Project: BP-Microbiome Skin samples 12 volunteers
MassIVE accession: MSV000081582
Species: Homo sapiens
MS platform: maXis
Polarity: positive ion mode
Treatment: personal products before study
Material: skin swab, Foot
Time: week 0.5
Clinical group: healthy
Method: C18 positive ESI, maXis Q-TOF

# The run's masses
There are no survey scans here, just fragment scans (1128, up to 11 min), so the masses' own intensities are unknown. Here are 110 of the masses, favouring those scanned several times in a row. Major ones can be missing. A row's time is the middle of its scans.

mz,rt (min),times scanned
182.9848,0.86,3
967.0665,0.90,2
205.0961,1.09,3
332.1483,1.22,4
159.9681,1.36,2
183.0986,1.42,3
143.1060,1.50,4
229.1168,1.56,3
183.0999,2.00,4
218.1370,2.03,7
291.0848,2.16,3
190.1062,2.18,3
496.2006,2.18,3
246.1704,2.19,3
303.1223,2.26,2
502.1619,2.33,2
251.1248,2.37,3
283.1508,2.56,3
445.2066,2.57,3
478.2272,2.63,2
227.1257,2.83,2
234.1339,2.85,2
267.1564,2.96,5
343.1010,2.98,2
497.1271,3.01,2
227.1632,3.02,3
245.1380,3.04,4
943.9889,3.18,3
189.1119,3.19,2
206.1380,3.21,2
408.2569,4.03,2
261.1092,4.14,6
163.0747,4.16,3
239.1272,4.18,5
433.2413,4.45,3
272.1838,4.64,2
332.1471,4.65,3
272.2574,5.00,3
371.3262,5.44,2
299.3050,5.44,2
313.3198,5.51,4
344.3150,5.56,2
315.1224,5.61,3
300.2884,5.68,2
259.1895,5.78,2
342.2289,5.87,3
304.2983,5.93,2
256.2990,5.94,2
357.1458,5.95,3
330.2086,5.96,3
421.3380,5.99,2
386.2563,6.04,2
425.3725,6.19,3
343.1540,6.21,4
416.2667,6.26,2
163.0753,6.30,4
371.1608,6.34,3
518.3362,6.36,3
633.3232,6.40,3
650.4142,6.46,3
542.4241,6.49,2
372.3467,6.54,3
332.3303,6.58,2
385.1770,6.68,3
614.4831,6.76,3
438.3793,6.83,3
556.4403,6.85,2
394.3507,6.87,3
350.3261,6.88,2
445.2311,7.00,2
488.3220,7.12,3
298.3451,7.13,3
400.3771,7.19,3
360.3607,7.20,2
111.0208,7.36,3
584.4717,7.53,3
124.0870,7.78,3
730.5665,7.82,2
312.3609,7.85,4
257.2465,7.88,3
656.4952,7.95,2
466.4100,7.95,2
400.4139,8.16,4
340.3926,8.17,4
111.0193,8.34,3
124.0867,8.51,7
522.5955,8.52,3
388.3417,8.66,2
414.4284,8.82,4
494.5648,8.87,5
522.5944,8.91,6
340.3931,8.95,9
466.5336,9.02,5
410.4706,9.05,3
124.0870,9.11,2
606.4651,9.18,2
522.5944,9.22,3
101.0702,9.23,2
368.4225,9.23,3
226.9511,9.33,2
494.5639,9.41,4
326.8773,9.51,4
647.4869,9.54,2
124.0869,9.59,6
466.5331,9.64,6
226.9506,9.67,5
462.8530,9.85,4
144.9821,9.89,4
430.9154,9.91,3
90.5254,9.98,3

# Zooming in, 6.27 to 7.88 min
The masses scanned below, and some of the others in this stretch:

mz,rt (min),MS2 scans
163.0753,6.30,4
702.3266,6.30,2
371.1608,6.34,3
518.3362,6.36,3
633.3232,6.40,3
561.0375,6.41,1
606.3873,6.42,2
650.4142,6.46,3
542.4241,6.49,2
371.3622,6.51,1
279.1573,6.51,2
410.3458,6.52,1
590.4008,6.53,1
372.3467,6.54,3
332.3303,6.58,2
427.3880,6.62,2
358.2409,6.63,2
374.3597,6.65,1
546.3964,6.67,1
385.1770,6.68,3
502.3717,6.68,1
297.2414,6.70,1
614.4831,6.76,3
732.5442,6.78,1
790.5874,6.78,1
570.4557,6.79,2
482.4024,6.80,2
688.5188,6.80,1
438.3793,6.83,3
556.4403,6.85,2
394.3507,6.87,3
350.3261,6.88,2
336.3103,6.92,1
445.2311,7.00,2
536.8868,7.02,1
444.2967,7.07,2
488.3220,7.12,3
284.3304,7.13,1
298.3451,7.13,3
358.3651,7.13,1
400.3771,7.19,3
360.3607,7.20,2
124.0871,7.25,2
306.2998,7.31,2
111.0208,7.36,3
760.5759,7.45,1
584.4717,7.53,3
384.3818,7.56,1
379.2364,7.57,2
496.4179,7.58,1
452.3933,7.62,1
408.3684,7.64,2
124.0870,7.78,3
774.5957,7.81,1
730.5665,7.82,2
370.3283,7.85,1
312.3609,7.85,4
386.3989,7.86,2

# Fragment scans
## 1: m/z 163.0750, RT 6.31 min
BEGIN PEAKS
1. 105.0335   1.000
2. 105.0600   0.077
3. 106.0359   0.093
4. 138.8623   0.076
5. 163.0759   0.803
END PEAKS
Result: The ion is C10H11O2+. Possibly formed in the source.
Peak assignments: m/z 163.0759 precursor | m/z 105.0335 C7H5O+ loss of C3H6O

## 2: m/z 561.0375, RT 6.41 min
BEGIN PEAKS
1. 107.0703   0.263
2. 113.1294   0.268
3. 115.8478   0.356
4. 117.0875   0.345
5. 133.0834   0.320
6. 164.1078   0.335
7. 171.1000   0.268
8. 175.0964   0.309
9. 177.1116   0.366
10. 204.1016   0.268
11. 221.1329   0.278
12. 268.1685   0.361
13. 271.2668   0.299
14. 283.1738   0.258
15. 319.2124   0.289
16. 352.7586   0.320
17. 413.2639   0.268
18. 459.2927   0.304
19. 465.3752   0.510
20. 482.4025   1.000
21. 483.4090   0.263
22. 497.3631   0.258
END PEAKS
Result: By mass alone: 164.1078 C10H14NO+, 107.0703 C4H11O3+.

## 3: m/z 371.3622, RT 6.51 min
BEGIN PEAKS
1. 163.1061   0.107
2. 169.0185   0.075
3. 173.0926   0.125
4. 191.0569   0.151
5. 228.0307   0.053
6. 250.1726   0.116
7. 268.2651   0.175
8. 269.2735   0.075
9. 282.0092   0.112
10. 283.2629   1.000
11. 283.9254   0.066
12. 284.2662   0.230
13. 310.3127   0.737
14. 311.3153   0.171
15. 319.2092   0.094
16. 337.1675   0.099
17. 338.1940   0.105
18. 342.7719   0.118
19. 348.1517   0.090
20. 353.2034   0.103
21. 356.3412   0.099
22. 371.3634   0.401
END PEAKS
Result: Best ion formula, uncertain: C22H47N2O2+.
Peak assignments: m/z 371.3634 precursor | m/z 310.3127 C20H40NO+ loss of C2H7NO | m/z 283.2629 C18H35O2+ loss of C4H12N2 | m/z 268.2651 C17H34NO+ loss of C5H13NO

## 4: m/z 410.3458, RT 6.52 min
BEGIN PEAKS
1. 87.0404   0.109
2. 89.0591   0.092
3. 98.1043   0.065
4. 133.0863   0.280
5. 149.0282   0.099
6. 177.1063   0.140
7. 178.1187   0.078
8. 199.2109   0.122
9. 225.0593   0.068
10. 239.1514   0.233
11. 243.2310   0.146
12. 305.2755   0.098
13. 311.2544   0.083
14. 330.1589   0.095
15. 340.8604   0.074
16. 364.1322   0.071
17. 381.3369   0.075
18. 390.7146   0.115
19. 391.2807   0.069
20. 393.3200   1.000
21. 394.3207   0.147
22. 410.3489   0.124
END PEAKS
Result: Likely formula C21H44O6 ([M+NH4]+, ion C21H48NO6+). Class: Organooxygen compounds. A better scan would help confirm this.
Peak assignments: m/z 410.3489 precursor | m/z 393.3200 C21H45O6+ loss of NH3
Chance of each structure for C21H44O6 [M+NH4]+: 2-[2-[2-[2-(2-undecoxyethoxy)ethoxy]ethoxy]ethoxy]ethanol, CCCCCCCCCCCOCCOCCOCCOCCOCCO 0.41 | CC(C)CCCCCCCCOCCOCCOCCOCCOCCO 0.08 | CCC(C)CCCCCCCOCCOCCOCCOCCOCCO 0.06 | CCCCCCCC(C)CCOCCOCCOCCOCCOCCO 0.03 | none of these 0.42

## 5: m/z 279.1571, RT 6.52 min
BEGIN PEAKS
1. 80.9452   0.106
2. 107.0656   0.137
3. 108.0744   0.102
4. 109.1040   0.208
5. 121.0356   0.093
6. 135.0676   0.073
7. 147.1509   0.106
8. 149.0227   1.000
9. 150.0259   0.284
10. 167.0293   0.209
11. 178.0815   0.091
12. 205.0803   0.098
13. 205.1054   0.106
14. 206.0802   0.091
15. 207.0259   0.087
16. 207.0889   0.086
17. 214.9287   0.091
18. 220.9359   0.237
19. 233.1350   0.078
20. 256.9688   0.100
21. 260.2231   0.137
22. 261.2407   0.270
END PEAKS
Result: The ion is C16H23O4+. A better scan would help confirm this. Some main peaks are unassigned, so the spectrum may be mixed.

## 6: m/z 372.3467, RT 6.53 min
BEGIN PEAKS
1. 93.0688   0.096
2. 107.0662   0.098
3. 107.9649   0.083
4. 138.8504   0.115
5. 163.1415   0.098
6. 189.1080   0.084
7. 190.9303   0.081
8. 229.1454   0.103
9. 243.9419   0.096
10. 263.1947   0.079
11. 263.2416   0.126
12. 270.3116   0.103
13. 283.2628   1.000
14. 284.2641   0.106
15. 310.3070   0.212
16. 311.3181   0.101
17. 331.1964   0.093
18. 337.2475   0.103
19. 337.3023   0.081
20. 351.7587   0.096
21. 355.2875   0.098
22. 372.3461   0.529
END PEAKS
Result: Best ion formula, uncertain: C22H46NO3+.
Peak assignments: m/z 372.3461 precursor | m/z 283.2628 C18H35O2+ loss of C4H11NO | m/z 93.0688 C7H9+

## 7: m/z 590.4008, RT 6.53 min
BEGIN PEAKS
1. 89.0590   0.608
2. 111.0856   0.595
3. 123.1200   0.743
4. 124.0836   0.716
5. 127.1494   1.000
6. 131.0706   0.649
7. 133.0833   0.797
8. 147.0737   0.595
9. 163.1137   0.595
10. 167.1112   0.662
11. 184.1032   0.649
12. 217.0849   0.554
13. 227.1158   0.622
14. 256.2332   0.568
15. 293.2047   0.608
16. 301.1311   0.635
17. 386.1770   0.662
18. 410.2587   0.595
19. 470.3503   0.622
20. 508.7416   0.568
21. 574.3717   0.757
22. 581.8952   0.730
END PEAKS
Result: Best ion formula, uncertain: C34H56NO7+. This spectrum alone may not be enough to confirm it.

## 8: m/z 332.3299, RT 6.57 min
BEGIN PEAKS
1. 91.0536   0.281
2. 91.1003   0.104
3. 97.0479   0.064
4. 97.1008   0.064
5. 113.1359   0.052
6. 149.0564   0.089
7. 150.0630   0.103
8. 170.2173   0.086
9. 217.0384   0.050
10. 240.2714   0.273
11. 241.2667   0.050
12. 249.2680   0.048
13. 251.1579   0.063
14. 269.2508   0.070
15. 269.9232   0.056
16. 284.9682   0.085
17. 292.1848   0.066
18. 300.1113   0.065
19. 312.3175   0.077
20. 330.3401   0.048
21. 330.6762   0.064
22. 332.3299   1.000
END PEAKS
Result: [M]+ of C23H42N; a weak lead is Benzyl-dimethyl-tetradecylammonium, CCCCCCCCCCCCCC[N+](C)(C)Cc1ccccc1 or something close to it.

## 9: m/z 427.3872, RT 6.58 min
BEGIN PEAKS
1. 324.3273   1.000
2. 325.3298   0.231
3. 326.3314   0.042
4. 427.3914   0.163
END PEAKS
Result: [M+H]+ of C25H50N2O3; a weak lead is carboxymethyl-dimethyl-[3-(octadecanoylamino)propyl]azanium, CCCCCCCCCCCCCCCCCC(=O)NCCC[N+](C)(C)CC(=O)[O-] or something close to it.
Peak assignments: m/z 427.3914 precursor | m/z 324.3273 C21H42NO+ loss of C4H9NO2

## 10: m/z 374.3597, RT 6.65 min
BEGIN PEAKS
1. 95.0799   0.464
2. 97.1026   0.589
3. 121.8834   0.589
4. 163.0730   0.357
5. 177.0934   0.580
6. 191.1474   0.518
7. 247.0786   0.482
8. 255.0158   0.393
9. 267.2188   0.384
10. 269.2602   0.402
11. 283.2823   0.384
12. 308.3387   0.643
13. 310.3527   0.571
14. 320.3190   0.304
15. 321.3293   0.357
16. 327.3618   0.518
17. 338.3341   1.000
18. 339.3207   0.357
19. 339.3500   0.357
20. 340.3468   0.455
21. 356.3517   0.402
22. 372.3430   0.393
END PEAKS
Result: Best ion formula, uncertain: C22H48NO3+. A better scan would help confirm this. Some main peaks are unassigned, so the spectrum may be mixed.

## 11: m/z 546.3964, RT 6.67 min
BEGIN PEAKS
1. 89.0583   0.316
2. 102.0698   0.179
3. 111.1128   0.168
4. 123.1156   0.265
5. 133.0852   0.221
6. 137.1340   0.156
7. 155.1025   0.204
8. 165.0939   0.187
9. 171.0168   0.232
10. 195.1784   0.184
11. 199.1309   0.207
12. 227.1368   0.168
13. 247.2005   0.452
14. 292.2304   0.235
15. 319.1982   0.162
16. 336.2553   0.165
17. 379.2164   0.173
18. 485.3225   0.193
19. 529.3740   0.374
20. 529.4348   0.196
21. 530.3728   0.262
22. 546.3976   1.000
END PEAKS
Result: Best ion formula, uncertain: C29H56NO8+. A better scan would help confirm this.

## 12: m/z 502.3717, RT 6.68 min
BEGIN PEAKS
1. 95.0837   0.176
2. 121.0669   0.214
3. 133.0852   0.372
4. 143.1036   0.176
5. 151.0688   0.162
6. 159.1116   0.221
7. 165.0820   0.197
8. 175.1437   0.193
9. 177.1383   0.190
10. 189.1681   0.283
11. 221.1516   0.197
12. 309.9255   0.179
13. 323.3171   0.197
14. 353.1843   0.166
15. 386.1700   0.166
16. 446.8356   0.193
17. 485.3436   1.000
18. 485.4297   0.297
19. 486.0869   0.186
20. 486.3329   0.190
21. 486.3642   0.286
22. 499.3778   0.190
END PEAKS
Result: Best ion formula, uncertain: C27H52NO7+. A better scan would help confirm this. Some main peaks are unassigned, so the spectrum may be mixed.

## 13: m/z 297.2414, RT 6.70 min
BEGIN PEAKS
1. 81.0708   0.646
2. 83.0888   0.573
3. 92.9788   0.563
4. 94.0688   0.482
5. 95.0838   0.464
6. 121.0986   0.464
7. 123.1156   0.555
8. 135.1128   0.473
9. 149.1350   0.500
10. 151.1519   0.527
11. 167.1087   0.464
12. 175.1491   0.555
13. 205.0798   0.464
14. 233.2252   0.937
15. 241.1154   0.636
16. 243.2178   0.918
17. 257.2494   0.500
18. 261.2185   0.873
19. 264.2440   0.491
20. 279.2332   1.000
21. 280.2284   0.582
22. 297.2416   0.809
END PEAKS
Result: Best ion formula, uncertain: C18H33O3+. Some main peaks are unassigned, so the spectrum may be mixed.

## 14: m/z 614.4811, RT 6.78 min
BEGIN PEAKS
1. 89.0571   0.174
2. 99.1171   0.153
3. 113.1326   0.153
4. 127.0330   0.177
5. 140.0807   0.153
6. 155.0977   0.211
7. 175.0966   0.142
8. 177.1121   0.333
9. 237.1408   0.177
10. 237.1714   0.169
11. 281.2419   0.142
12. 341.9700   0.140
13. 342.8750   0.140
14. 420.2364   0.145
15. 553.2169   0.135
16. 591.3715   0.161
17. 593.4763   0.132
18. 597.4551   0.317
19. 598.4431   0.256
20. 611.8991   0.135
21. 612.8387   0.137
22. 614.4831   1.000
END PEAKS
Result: The ion is C31H68NO10+. A better scan would help confirm this.

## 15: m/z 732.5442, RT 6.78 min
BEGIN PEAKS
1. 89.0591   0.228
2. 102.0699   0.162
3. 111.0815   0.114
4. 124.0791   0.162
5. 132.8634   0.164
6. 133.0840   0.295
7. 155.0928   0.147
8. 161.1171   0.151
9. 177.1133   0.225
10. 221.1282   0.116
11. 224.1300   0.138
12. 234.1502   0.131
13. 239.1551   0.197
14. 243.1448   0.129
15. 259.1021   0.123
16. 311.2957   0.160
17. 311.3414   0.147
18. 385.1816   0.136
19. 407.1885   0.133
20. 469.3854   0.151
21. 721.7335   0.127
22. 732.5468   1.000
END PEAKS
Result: Best ion formula, uncertain: C36H78NO13+. A better scan would help confirm this.

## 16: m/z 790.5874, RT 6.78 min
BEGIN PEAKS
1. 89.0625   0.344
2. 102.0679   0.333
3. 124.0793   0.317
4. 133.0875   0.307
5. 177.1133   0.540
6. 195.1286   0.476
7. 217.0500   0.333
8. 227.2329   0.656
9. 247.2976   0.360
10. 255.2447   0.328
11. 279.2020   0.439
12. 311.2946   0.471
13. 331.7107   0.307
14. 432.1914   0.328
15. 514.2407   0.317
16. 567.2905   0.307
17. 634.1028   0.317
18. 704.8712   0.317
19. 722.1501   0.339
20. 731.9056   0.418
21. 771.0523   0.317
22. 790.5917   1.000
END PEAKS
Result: Best ion formula, uncertain: C39H84NO14+. This spectrum alone may not be enough to confirm it. Some main peaks are unassigned, so the spectrum may be mixed.

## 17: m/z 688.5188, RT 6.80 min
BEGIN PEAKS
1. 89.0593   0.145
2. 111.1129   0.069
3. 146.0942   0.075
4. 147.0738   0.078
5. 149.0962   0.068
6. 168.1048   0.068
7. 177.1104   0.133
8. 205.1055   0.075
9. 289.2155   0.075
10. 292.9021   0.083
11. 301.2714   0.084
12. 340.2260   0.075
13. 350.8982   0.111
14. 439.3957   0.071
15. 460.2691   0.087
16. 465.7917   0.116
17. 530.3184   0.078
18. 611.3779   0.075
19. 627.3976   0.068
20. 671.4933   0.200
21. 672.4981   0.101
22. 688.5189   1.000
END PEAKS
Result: The ion is C34H74NO12+. A better scan would help confirm this.

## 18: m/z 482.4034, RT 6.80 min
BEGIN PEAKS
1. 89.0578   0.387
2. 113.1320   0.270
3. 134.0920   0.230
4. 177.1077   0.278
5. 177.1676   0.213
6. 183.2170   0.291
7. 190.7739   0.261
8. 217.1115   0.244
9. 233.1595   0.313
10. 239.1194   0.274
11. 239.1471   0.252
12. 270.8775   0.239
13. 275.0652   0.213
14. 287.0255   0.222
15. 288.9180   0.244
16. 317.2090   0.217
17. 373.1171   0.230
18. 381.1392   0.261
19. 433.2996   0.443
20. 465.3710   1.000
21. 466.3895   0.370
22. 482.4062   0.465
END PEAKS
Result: The ion is C25H56NO7+. A better scan would help confirm this. Some main peaks are unassigned, so the spectrum may be mixed.

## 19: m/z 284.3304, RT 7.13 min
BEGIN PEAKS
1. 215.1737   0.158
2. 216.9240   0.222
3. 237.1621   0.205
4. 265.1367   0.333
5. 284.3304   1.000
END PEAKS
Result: Best ion formula, uncertain: C19H42N+.

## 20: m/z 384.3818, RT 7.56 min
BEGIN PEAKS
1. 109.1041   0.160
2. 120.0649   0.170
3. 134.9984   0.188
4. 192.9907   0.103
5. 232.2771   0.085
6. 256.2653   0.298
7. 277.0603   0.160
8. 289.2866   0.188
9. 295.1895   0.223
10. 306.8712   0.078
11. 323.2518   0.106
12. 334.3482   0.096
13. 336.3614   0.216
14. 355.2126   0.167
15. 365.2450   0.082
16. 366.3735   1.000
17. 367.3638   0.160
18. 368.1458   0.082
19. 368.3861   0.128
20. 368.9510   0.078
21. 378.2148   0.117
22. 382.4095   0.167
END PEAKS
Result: Best ion formula, uncertain: C24H50NO2+.

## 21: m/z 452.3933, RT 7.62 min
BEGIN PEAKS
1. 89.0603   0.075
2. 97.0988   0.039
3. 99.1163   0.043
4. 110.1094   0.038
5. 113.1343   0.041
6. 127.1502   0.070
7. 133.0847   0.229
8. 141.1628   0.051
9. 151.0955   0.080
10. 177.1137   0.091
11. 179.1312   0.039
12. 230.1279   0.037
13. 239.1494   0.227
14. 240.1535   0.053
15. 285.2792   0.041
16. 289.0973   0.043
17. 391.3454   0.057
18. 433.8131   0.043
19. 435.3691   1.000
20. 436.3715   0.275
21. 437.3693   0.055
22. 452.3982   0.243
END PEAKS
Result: Likely formula C24H50O6 ([M+NH4]+, ion C24H54NO6+). Class: Organooxygen compounds.
Peak assignments: m/z 452.3982 precursor | m/z 435.3691 C24H51O6+ loss of NH3 | m/z 239.1494 C10H23O6+ | m/z 151.0955 C6H15O4+ | m/z 141.1628 C10H21+ | m/z 99.1163 C7H15+
Chance of each structure for C24H50O6 [M+NH4]+: CCCCCCCCCCCCCCOCCOCCOCCOCCOCCO 0.52 | none of these 0.48

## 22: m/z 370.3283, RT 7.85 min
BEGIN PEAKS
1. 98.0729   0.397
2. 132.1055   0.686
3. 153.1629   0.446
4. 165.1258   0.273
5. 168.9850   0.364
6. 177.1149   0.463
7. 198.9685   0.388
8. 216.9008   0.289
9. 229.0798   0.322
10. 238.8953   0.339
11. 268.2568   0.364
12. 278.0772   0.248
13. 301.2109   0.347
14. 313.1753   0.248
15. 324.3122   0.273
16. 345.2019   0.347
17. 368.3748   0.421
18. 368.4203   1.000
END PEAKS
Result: Best ion formula, uncertain: C22H44NO3+. A better scan would help confirm this. Some main peaks are unassigned, so the spectrum may be mixed.

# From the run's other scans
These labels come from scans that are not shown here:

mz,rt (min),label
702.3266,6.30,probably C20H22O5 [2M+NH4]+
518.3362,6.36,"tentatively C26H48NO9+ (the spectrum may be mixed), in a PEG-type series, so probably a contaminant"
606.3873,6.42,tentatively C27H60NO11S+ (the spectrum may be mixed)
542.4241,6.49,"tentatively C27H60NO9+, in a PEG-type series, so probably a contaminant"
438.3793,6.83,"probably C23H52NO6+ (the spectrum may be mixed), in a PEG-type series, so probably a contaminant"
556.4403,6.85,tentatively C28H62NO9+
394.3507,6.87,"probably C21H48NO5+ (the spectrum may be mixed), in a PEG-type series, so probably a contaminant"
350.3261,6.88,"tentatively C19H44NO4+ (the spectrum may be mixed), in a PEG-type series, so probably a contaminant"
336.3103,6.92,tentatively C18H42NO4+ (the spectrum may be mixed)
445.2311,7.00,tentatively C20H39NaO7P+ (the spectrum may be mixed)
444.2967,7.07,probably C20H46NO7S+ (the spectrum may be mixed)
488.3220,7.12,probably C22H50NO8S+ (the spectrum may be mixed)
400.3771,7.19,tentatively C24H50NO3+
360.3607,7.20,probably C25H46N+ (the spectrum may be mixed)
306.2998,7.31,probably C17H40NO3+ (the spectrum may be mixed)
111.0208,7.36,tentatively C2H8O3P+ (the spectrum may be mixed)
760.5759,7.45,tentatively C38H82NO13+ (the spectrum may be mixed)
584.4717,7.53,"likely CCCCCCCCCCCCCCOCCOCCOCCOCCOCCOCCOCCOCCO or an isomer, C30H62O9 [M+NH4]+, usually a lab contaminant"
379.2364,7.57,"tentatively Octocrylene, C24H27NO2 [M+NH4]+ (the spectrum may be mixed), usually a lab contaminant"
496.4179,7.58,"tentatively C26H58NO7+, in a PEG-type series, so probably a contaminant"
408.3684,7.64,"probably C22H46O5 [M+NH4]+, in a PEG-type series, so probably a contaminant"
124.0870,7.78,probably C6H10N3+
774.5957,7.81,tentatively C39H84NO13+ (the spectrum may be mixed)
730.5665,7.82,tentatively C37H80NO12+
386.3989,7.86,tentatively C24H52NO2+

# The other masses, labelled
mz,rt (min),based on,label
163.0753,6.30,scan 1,C10H11O2+
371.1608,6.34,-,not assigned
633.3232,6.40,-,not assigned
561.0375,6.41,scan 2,not assigned
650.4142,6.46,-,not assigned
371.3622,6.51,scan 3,tentatively C22H47N2O2+
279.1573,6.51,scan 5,probably C16H23O4+ (the spectrum may be mixed)
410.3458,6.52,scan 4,"probably C21H44O6 [M+NH4]+, in a PEG-type series, so probably a contaminant"
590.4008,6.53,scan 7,tentatively C34H56NO7+
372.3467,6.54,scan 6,tentatively C22H46NO3+
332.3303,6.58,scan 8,"tentatively Benzyl-dimethyl-tetradecylammonium or an isomer, C23H42N [M]+, usually a lab contaminant"
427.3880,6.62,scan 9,"tentatively carboxymethyl-dimethyl-[3-(octadecanoylamino)propyl]azanium or an isomer, C25H50N2O3 [M+H]+, usually a lab contaminant"
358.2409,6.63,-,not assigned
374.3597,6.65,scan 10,tentatively C22H48NO3+ (the spectrum may be mixed)
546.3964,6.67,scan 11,tentatively C29H56NO8+
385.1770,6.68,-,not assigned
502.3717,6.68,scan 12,tentatively C27H52NO7+ (the spectrum may be mixed)
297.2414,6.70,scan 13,tentatively C18H33O3+ (the spectrum may be mixed)
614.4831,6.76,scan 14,"probably C31H68NO10+, in a PEG-type series, so probably a contaminant"
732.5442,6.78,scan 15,tentatively C36H78NO13+
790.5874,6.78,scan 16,tentatively C39H84NO14+ (the spectrum may be mixed)
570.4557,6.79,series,"likely a PEG-type polymer or detergent, one of a series with steps of C2H4O"
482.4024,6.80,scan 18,"probably C25H56NO7+ (the spectrum may be mixed), in a PEG-type series, so probably a contaminant"
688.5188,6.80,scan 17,probably C34H74NO12+
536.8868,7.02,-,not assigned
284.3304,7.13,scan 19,tentatively C19H42N+
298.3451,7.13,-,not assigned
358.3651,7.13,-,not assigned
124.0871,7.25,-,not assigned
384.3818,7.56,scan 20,tentatively C24H50NO2+
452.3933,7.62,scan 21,"probably C24H50O6 [M+NH4]+, in a PEG-type series, so probably a contaminant"
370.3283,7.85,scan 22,tentatively C22H44NO3+ (the spectrum may be mixed)
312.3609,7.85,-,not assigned